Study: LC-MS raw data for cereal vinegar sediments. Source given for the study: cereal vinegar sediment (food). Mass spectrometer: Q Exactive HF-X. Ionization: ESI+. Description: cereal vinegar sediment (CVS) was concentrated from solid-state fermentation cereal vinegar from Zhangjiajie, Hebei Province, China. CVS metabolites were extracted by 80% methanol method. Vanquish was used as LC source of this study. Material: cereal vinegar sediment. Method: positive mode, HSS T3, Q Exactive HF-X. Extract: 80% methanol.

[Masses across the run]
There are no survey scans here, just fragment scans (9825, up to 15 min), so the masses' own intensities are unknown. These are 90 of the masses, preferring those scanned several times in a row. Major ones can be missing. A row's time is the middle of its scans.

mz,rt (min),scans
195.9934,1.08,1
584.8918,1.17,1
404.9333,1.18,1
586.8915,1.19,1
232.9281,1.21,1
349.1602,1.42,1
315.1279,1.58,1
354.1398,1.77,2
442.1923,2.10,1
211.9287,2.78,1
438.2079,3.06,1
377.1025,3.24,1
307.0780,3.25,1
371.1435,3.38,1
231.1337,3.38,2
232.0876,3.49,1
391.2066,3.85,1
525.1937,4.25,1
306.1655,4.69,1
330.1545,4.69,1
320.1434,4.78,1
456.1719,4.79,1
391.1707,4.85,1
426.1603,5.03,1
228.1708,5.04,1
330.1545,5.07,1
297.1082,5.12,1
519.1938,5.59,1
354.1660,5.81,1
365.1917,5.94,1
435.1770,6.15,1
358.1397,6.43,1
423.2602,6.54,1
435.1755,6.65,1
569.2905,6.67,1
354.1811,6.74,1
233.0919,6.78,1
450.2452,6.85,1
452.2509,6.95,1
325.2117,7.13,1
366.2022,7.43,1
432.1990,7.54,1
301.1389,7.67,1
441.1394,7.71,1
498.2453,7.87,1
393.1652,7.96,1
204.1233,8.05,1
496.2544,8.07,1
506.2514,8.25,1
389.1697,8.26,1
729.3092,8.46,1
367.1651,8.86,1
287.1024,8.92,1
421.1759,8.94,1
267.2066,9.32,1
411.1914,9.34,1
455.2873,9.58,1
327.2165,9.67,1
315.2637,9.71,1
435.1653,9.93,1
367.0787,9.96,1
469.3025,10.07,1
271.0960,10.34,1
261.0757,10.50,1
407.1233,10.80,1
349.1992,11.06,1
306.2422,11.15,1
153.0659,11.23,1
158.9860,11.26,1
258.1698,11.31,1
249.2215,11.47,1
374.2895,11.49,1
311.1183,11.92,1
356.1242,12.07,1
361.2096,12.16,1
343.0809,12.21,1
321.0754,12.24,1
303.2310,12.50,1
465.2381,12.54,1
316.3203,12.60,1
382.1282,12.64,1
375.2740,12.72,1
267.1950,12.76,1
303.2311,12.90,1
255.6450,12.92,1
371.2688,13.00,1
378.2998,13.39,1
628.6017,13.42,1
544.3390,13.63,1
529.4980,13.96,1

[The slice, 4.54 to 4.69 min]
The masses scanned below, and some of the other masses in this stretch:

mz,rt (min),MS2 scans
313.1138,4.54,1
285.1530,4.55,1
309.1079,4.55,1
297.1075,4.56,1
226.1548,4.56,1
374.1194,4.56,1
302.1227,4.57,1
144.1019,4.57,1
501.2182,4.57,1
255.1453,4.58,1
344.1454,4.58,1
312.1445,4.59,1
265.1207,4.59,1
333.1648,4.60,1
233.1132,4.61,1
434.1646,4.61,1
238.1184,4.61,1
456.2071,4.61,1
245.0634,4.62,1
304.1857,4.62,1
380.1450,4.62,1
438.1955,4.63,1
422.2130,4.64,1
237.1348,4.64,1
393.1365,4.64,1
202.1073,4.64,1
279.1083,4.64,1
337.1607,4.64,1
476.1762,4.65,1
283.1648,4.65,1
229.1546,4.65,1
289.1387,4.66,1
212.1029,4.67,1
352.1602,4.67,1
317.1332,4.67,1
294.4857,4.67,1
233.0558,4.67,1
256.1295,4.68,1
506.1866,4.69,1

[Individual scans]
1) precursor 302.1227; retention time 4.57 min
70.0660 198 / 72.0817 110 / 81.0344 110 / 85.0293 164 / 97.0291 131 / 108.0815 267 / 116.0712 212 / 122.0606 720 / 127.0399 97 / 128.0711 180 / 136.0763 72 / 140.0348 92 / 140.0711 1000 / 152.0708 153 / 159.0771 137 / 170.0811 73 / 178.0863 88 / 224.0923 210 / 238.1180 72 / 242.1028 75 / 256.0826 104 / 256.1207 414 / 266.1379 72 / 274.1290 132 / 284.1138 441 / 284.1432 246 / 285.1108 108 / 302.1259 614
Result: The ion is C13H20NO7+.
Fragment ions: 302.1259 = C13H20NO7+ precursor; 284.1138 = C13H18NO6+; 274.1290 = C12H20NO6+; 256.0826 = C11H14NO6+; 242.1028 = C11H16NO5+; 224.0923 = C11H14NO4+; 178.0863 = C10H12NO2+; 170.0811 = C8H12NO3+; 152.0708 = C8H10NO2+; 140.0711 = C7H10NO2+; 140.0348 = C6H6NO3+; 136.0763 = C8H10NO+; 128.0711 = C6H10NO2+; 127.0399 = C6H7O3+; 122.0606 = C7H8NO+; 116.0712 = C5H10NO2+; 108.0815 = C7H10N+; 97.0291 = C5H5O2+; 85.0293 = C4H5O2+; 81.0344 = C5H5O+; 72.0817 = C4H10N+; 70.0660 = C4H8N+

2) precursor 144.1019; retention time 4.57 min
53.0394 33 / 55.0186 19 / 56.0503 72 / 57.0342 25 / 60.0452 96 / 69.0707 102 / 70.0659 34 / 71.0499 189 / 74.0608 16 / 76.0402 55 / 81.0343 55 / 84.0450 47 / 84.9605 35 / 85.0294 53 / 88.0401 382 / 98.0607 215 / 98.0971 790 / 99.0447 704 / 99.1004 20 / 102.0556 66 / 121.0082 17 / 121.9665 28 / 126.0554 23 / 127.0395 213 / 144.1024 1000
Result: The ion is C7H14NO2+.
Fragment ions: 144.1024 = C7H14NO2+ precursor; 102.0556 = C4H8NO2+; 99.0447 = C5H7O2+; 98.0971 = C6H12N+; 98.0607 = C5H8NO+; 88.0401 = C3H6NO2+; 85.0294 = C4H5O2+; 84.0450 = C4H6NO+; 81.0343 = C5H5O+; 76.0402 = C2H6NO2+; 71.0499 = C4H7O+; 70.0659 = C4H8N+; 69.0707 = C5H9+; 60.0452 = C2H6NO+; 56.0503 = C3H6N+; 53.0394 = C4H5+

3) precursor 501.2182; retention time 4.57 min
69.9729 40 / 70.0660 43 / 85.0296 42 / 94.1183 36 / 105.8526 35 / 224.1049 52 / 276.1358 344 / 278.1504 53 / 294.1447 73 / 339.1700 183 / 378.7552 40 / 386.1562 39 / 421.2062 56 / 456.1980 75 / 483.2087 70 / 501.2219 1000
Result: Neutral losses: H2O to 483.2087, CH3NO to 456.1980. Fragments with one fitting formula: 70.0660 C4H8N+.

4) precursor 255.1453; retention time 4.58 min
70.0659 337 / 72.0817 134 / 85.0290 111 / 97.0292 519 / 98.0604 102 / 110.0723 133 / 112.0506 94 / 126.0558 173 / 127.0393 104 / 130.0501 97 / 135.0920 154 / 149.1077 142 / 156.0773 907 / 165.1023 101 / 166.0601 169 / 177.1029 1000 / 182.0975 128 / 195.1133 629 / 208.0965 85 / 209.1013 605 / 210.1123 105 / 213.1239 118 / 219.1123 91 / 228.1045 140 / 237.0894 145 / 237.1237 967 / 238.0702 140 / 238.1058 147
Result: Fragments with one fitting formula: 156.0773 C6H10N3O2+, 149.1077 C9H13N2+, 135.0920 C8H11N2+, 130.0501 C5H8NO3+, 126.0558 C6H8NO2+, 112.0506 C4H6N3O+, 98.0604 C5H8NO+, 72.0817 C4H10N+, 70.0659 C4H8N+.

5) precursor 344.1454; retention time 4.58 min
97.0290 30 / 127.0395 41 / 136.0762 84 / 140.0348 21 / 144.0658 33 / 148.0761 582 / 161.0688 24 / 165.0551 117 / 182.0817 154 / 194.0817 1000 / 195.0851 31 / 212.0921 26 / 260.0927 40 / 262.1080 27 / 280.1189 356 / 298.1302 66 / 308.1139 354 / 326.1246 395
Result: Best ion formula, uncertain: C14H22N3O7+. Another ion of the same compound would help confirm this.
Fragment ions: 194.0817 = C10H12NO3+; 182.0817 = C9H12NO3+; 165.0551 = C9H9O3+; 148.0761 = C9H10NO+; 136.0762 = C8H10NO+; 127.0395 = C6H7O3+

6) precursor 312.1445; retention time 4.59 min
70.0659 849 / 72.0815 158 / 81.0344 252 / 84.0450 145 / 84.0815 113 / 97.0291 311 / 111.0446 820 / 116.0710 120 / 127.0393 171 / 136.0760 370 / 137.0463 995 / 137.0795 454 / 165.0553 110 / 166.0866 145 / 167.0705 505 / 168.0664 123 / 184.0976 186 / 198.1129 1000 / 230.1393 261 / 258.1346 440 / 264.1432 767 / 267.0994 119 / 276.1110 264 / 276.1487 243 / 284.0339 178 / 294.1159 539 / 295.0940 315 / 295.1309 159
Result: Neutral losses: CH4S to 264.1432, C6H10O4 to 166.0866. Fragments with one fitting formula: 168.0664 C8H10NO3+, 137.0463 C5H5N4O+, 136.0760 C8H10NO+, 127.0393 C6H7O3+, 116.0710 C5H10NO2+, 111.0446 C6H7O2+, 97.0291 C5H5O2+, 84.0815 C5H10N+, 84.0450 C4H6NO+, 81.0344 C5H5O+, 72.0815 C4H10N+, 70.0659 C4H8N+.

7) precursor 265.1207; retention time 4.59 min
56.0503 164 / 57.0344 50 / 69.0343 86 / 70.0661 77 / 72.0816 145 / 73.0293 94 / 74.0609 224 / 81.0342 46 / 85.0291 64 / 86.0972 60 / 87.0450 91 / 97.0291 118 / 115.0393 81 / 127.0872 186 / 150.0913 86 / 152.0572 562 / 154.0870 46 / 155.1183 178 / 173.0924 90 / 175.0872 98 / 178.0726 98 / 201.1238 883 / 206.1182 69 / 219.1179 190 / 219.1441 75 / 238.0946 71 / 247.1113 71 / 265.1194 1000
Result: Best ion formula, uncertain: C13H17N2O4+.

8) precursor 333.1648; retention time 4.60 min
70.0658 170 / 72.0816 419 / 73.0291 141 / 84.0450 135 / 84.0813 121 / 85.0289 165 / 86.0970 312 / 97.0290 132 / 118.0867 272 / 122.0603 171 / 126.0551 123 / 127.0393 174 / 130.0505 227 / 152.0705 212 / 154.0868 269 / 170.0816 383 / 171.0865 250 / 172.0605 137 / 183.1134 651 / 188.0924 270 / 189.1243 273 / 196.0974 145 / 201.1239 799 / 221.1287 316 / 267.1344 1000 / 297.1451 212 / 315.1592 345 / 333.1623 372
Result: Best ion formula, uncertain: C14H25N2O7+.
Fragment ions: 297.1451 = C14H21N2O5+; 267.1344 = C13H19N2O4+; 221.1287 = C12H17N2O2+; 201.1239 = C9H17N2O3+; 196.0974 = C10H14NO3+; 189.1243 = C8H17N2O3+; 188.0924 = C8H14NO4+; 183.1134 = C9H15N2O2+; 172.0605 = C7H10NO4+; 170.0816 = C8H12NO3+; 154.0868 = C8H12NO2+; 152.0705 = C8H10NO2+; 130.0505 = C5H8NO3+; 127.0393 = C6H7O3+; 126.0551 = C6H8NO2+; 122.0603 = C7H8NO+; 118.0867 = C5H12NO2+; 97.0290 = C5H5O2+; 86.0970 = C5H12N+; 85.0289 = C4H5O2+; 84.0813 = C5H10N+; 84.0450 = C4H6NO+; 73.0291 = C3H5O2+; 72.0816 = C4H10N+; 70.0658 = C4H8N+

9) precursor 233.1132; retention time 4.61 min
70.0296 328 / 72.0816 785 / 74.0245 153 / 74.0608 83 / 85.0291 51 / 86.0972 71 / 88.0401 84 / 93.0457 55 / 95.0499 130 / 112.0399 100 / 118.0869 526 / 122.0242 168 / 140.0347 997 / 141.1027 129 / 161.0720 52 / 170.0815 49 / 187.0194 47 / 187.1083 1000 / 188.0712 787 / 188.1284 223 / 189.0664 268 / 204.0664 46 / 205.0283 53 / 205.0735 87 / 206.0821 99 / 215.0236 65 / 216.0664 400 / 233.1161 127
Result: Likely formula C9H16N2O5 ([M+H]+, ion C9H17N2O5+).
Fragment ions: 233.1161 = C9H17N2O5+ precursor; 187.1083 = C8H15N2O3+; 170.0815 = C8H12NO3+; 161.0720 = C9H9N2O+; 141.1027 = C7H13N2O+; 140.0347 = C6H6NO3+; 122.0242 = C6H4NO2+; 118.0869 = C5H12NO2+; 112.0399 = C5H6NO2+; 95.0499 = C6H7O+; 93.0457 = C5H5N2+; 88.0401 = C3H6NO2+; 86.0972 = C5H12N+; 85.0291 = C4H5O2+; 74.0608 = C3H8NO+; 74.0245 = C2H4NO2+; 72.0816 = C4H10N+; 70.0296 = C3H4NO+

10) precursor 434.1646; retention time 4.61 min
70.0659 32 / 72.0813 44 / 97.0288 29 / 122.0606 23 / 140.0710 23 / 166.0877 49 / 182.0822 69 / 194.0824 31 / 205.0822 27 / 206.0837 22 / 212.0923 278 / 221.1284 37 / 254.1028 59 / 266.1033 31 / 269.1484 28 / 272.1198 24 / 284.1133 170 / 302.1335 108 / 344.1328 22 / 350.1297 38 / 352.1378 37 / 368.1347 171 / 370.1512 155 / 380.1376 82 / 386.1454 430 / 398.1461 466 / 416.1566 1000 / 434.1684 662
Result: Formula only (level 4): ion C18H28NO11+; adduct uncertain.
Fragment ions: 434.1684 = C18H28NO11+ precursor; 416.1566 = C18H26NO10+; 398.1461 = C18H24NO9+; 386.1454 = C17H24NO9+; 370.1512 = C17H24NO8+; 368.1347 = C17H22NO8+; 284.1133 = C13H18NO6+; 254.1028 = C12H16NO5+; 212.0923 = C10H14NO4+; 182.0822 = C9H12NO3+; 166.0877 = C9H12NO2+; 72.0813 = C4H10N+

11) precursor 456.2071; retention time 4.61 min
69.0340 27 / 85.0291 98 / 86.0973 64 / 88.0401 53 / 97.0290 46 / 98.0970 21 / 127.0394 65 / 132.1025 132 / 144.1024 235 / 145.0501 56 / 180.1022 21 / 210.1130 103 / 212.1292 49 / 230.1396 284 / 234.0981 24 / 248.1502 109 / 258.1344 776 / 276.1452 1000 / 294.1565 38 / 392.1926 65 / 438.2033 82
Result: Likely formula C18H33NO12 ([M+H]+, ion C18H34NO12+).
Fragment ions: 392.1926 = C17H30NO9+; 276.1452 = C12H22NO6+; 258.1344 = C12H20NO5+; 248.1502 = C11H22NO5+; 230.1396 = C11H20NO4+; 212.1292 = C11H18NO3+; 210.1130 = C11H16NO3+; 145.0501 = C6H9O4+; 144.1024 = C7H14NO2+; 132.1025 = C6H14NO2+; 127.0394 = C6H7O3+; 97.0290 = C5H5O2+; 88.0401 = C3H6NO2+; 86.0973 = C5H12N+; 85.0291 = C4H5O2+
Chance of each structure for C18H33NO12 [M+H]+: CC(C)CC(NCC1(O)OCC(O)C(OC2OC(CO)C(O)C(O)C2O)C1O)C(=O)O, p=23%; CC(C)CC(NCC1(O)OC(CO)C(OC2OC(CO)C(O)C(O)C2O)C1O)C(=O)O, p=13%; not listed, p=64%

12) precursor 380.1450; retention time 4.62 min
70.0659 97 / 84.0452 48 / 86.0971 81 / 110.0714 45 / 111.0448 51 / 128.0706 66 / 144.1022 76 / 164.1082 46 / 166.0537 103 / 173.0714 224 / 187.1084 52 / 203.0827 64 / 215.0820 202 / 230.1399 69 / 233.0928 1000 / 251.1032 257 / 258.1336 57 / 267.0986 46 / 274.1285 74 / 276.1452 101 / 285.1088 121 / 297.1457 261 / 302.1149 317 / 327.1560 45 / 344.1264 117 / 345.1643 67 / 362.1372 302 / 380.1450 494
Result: Best ion formula, uncertain: C17H22N3O7+.
Fragment ions: 380.1450 = C17H22N3O7+ precursor; 362.1372 = C17H20N3O6+; 344.1264 = C17H18N3O5+; 302.1149 = C15H16N3O4+; 297.1457 = C14H21N2O5+; 285.1088 = C12H17N2O6+; 267.0986 = C12H15N2O5+; 251.1032 = C12H15N2O4+; 233.0928 = C12H13N2O3+; 215.0820 = C12H11N2O2+; 203.0827 = C11H11N2O2+; 187.1084 = C8H15N2O3+; 173.0714 = C10H9N2O+; 166.0537 = C11H6N2+•; 164.1082 = C10H14NO+; 144.1022 = C7H14NO2+; 128.0706 = C6H10NO2+; 111.0448 = C6H7O2+; 110.0714 = C5H8N3+; 86.0971 = C5H12N+; 84.0452 = C4H6NO+; 70.0659 = C4H8N+

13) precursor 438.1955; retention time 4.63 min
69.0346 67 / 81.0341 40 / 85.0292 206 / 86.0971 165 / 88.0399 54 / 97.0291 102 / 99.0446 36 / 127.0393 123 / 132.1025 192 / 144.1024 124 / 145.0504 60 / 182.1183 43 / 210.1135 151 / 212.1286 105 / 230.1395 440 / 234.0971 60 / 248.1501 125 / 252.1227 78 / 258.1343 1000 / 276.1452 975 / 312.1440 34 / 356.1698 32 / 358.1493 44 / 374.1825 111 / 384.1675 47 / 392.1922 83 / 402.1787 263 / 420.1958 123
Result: Comes out with scan 11, and the two masses fit one molecule, C18H33NO12, as [M+H]+ there and [M+H-H2O]+ here. That would make the ion C18H32NO11+.
Fragment ions: 402.1787 = C18H28NO9+; 392.1922 = C17H30NO9+; 384.1675 = C18H26NO8+; 374.1825 = C17H28NO8+; 276.1452 = C12H22NO6+; 258.1343 = C12H20NO5+; 248.1501 = C11H22NO5+; 230.1395 = C11H20NO4+; 212.1286 = C11H18NO3+; 210.1135 = C11H16NO3+; 182.1183 = C10H16NO2+; 145.0504 = C6H9O4+; 144.1024 = C7H14NO2+; 132.1025 = C6H14NO2+; 127.0393 = C6H7O3+; 97.0291 = C5H5O2+; 88.0399 = C3H6NO2+; 86.0971 = C5H12N+; 85.0292 = C4H5O2+; 69.0346 = C4H5O+

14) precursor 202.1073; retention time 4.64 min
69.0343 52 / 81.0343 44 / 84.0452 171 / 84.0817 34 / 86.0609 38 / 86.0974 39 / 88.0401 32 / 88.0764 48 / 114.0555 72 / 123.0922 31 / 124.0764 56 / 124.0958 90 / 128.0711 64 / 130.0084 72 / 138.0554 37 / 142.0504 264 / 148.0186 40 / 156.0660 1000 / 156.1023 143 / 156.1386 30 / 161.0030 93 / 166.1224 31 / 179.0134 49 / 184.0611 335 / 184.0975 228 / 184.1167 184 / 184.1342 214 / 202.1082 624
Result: Likely formula C9H15NO4 ([M+H]+, ion C9H16NO4+). Likely class: Carboxylic acids and derivatives.
Fragment ions: 202.1082 = C9H16NO4+ precursor; 184.0975 = C9H14NO3+; 156.1023 = C8H14NO2+; 156.0660 = C7H10NO3+; 142.0504 = C6H8NO3+; 128.0711 = C6H10NO2+; 124.0764 = C7H10NO+; 114.0555 = C5H8NO2+; 88.0764 = C4H10NO+; 84.0452 = C4H6NO+; 81.0343 = C5H5O+; 69.0343 = C4H5O+

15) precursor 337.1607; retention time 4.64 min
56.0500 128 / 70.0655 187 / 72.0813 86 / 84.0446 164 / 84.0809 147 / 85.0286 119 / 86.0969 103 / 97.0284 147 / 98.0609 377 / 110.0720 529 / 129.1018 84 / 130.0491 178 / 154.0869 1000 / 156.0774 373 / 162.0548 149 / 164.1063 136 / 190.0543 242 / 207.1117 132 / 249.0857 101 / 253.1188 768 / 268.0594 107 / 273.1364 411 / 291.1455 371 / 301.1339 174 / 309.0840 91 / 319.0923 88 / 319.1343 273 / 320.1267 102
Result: Likely formula C13H24N2O8 ([M+H]+, ion C13H25N2O8+).
Fragment ions: 253.1188 = C12H17N2O4+; 162.0548 = C9H8NO2+; 154.0869 = C8H12NO2+; 129.1018 = C6H13N2O+; 98.0609 = C5H8NO+; 97.0284 = C5H5O2+; 86.0969 = C5H12N+; 85.0286 = C4H5O2+; 84.0809 = C5H10N+; 84.0446 = C4H6NO+; 72.0813 = C4H10N+; 70.0655 = C4H8N+; 56.0500 = C3H6N+

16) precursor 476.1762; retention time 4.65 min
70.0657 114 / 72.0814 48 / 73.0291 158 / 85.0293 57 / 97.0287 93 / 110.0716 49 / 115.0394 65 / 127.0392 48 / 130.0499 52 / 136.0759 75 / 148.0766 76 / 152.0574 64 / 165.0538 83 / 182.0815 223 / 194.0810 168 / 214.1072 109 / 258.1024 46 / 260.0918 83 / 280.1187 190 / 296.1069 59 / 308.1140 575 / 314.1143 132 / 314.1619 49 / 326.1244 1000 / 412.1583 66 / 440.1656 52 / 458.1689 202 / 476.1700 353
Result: Likely formula C20H29NO12 ([M+H]+, ion C20H30NO12+).
Fragment ions: 458.1689 = C20H28NO11+; 326.1244 = C15H20NO7+; 314.1619 = C15H24NO6+; 308.1140 = C15H18NO6+; 280.1187 = C14H18NO5+; 182.0815 = C9H12NO3+; 148.0766 = C9H10NO+; 136.0759 = C8H10NO+; 130.0499 = C5H8NO3+; 127.0392 = C6H7O3+; 115.0394 = C5H7O3+; 97.0287 = C5H5O2+; 85.0293 = C4H5O2+; 73.0291 = C3H5O2+; 72.0814 = C4H10N+; 70.0657 = C4H8N+

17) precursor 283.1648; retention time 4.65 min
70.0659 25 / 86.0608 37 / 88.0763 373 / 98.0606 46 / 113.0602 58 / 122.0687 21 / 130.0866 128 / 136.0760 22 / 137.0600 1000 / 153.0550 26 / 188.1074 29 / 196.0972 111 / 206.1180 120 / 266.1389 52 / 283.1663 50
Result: C14H23N2O4+ fits the precursor's mass; [M+H]+ of C14H22N2O4. Structure not assigned.
Fragment ions: 283.1663 = C14H23N2O4+ precursor; 266.1389 = C14H20NO4+; 206.1180 = C12H16NO2+; 196.0972 = C10H14NO3+; 137.0600 = C8H9O2+; 130.0866 = C6H12NO2+; 113.0602 = C6H9O2+; 98.0606 = C5H8NO+; 88.0763 = C4H10NO+

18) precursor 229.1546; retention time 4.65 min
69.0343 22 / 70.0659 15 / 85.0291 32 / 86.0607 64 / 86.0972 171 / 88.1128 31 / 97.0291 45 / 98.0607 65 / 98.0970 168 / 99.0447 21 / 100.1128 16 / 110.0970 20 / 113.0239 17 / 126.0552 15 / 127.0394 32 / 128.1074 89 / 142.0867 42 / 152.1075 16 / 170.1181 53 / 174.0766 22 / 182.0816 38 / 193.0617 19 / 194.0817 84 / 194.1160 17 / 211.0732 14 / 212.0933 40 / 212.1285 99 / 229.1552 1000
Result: Best ion formula, uncertain: C11H21N2O3+.
Fragment ions: 229.1552 = C11H21N2O3+ precursor; 212.1285 = C11H18NO3+; 170.1181 = C9H16NO2+; 152.1075 = C9H14NO+; 142.0867 = C7H12NO2+; 128.1074 = C7H14NO+; 127.0394 = C6H7O3+; 126.0552 = C6H8NO2+; 113.0239 = C5H5O3+; 110.0970 = C7H12N+; 100.1128 = C6H14N+; 99.0447 = C5H7O2+; 98.0970 = C6H12N+; 98.0607 = C5H8NO+; 97.0291 = C5H5O2+; 88.1128 = C5H14N+; 86.0972 = C5H12N+; 86.0607 = C4H8NO+; 85.0291 = C4H5O2+; 70.0659 = C4H8N+; 69.0343 = C4H5O+

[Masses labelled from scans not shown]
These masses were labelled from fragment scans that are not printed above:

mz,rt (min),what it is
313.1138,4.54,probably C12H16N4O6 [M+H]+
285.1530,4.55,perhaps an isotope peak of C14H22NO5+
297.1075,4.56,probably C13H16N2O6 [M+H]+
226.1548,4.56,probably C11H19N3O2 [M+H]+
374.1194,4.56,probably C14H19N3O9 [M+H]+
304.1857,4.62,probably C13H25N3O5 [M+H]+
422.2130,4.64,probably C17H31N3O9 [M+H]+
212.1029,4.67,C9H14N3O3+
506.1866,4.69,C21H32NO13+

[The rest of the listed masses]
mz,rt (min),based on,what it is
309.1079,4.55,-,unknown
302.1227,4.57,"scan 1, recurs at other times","C13H20NO7+ (perhaps background, or a peak's tail)"
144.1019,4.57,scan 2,C7H14NO2+
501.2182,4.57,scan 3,unknown
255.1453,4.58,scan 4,unknown
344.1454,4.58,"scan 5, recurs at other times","tentatively C14H22N3O7+ (perhaps background, or a peak's tail)"
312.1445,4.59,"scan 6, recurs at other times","unknown (perhaps background, or a peak's tail)"
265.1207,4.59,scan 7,tentatively C13H17N2O4+
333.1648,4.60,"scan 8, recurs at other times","tentatively C14H25N2O7+ (perhaps background, or a peak's tail)"
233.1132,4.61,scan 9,probably C9H16N2O5 [M+H]+
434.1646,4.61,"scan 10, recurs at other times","C18H28NO11+ (perhaps background, or a peak's tail)"
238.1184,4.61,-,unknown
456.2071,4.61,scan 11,probably C18H33NO12 [M+H]+
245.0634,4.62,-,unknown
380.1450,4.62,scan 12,tentatively C17H22N3O7+
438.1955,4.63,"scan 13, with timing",probably [M+H-H2O]+ of the molecule that gives 456.2071 (C18H33NO12)
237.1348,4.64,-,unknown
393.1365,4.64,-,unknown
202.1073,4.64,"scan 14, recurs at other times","probably C9H15NO4 [M+H]+ (perhaps background, or a peak's tail)"
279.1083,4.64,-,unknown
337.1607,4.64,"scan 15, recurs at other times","probably C13H24N2O8 [M+H]+ (perhaps background, or a peak's tail)"
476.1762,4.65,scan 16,probably C20H29NO12 [M+H]+
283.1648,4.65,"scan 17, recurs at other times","probably C14H22N2O4 [M+H]+ (perhaps background, or a peak's tail)"
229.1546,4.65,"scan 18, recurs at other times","tentatively C11H21N2O3+ (perhaps background, or a peak's tail)"
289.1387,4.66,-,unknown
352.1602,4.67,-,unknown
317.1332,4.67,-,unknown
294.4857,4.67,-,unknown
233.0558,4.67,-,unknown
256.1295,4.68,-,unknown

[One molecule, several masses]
- At 4.61 min, 2 masses probably come from one molecule, C18H33NO12: 456.2071 [M+H]+ and 438.1955 [M+H-H2O]+.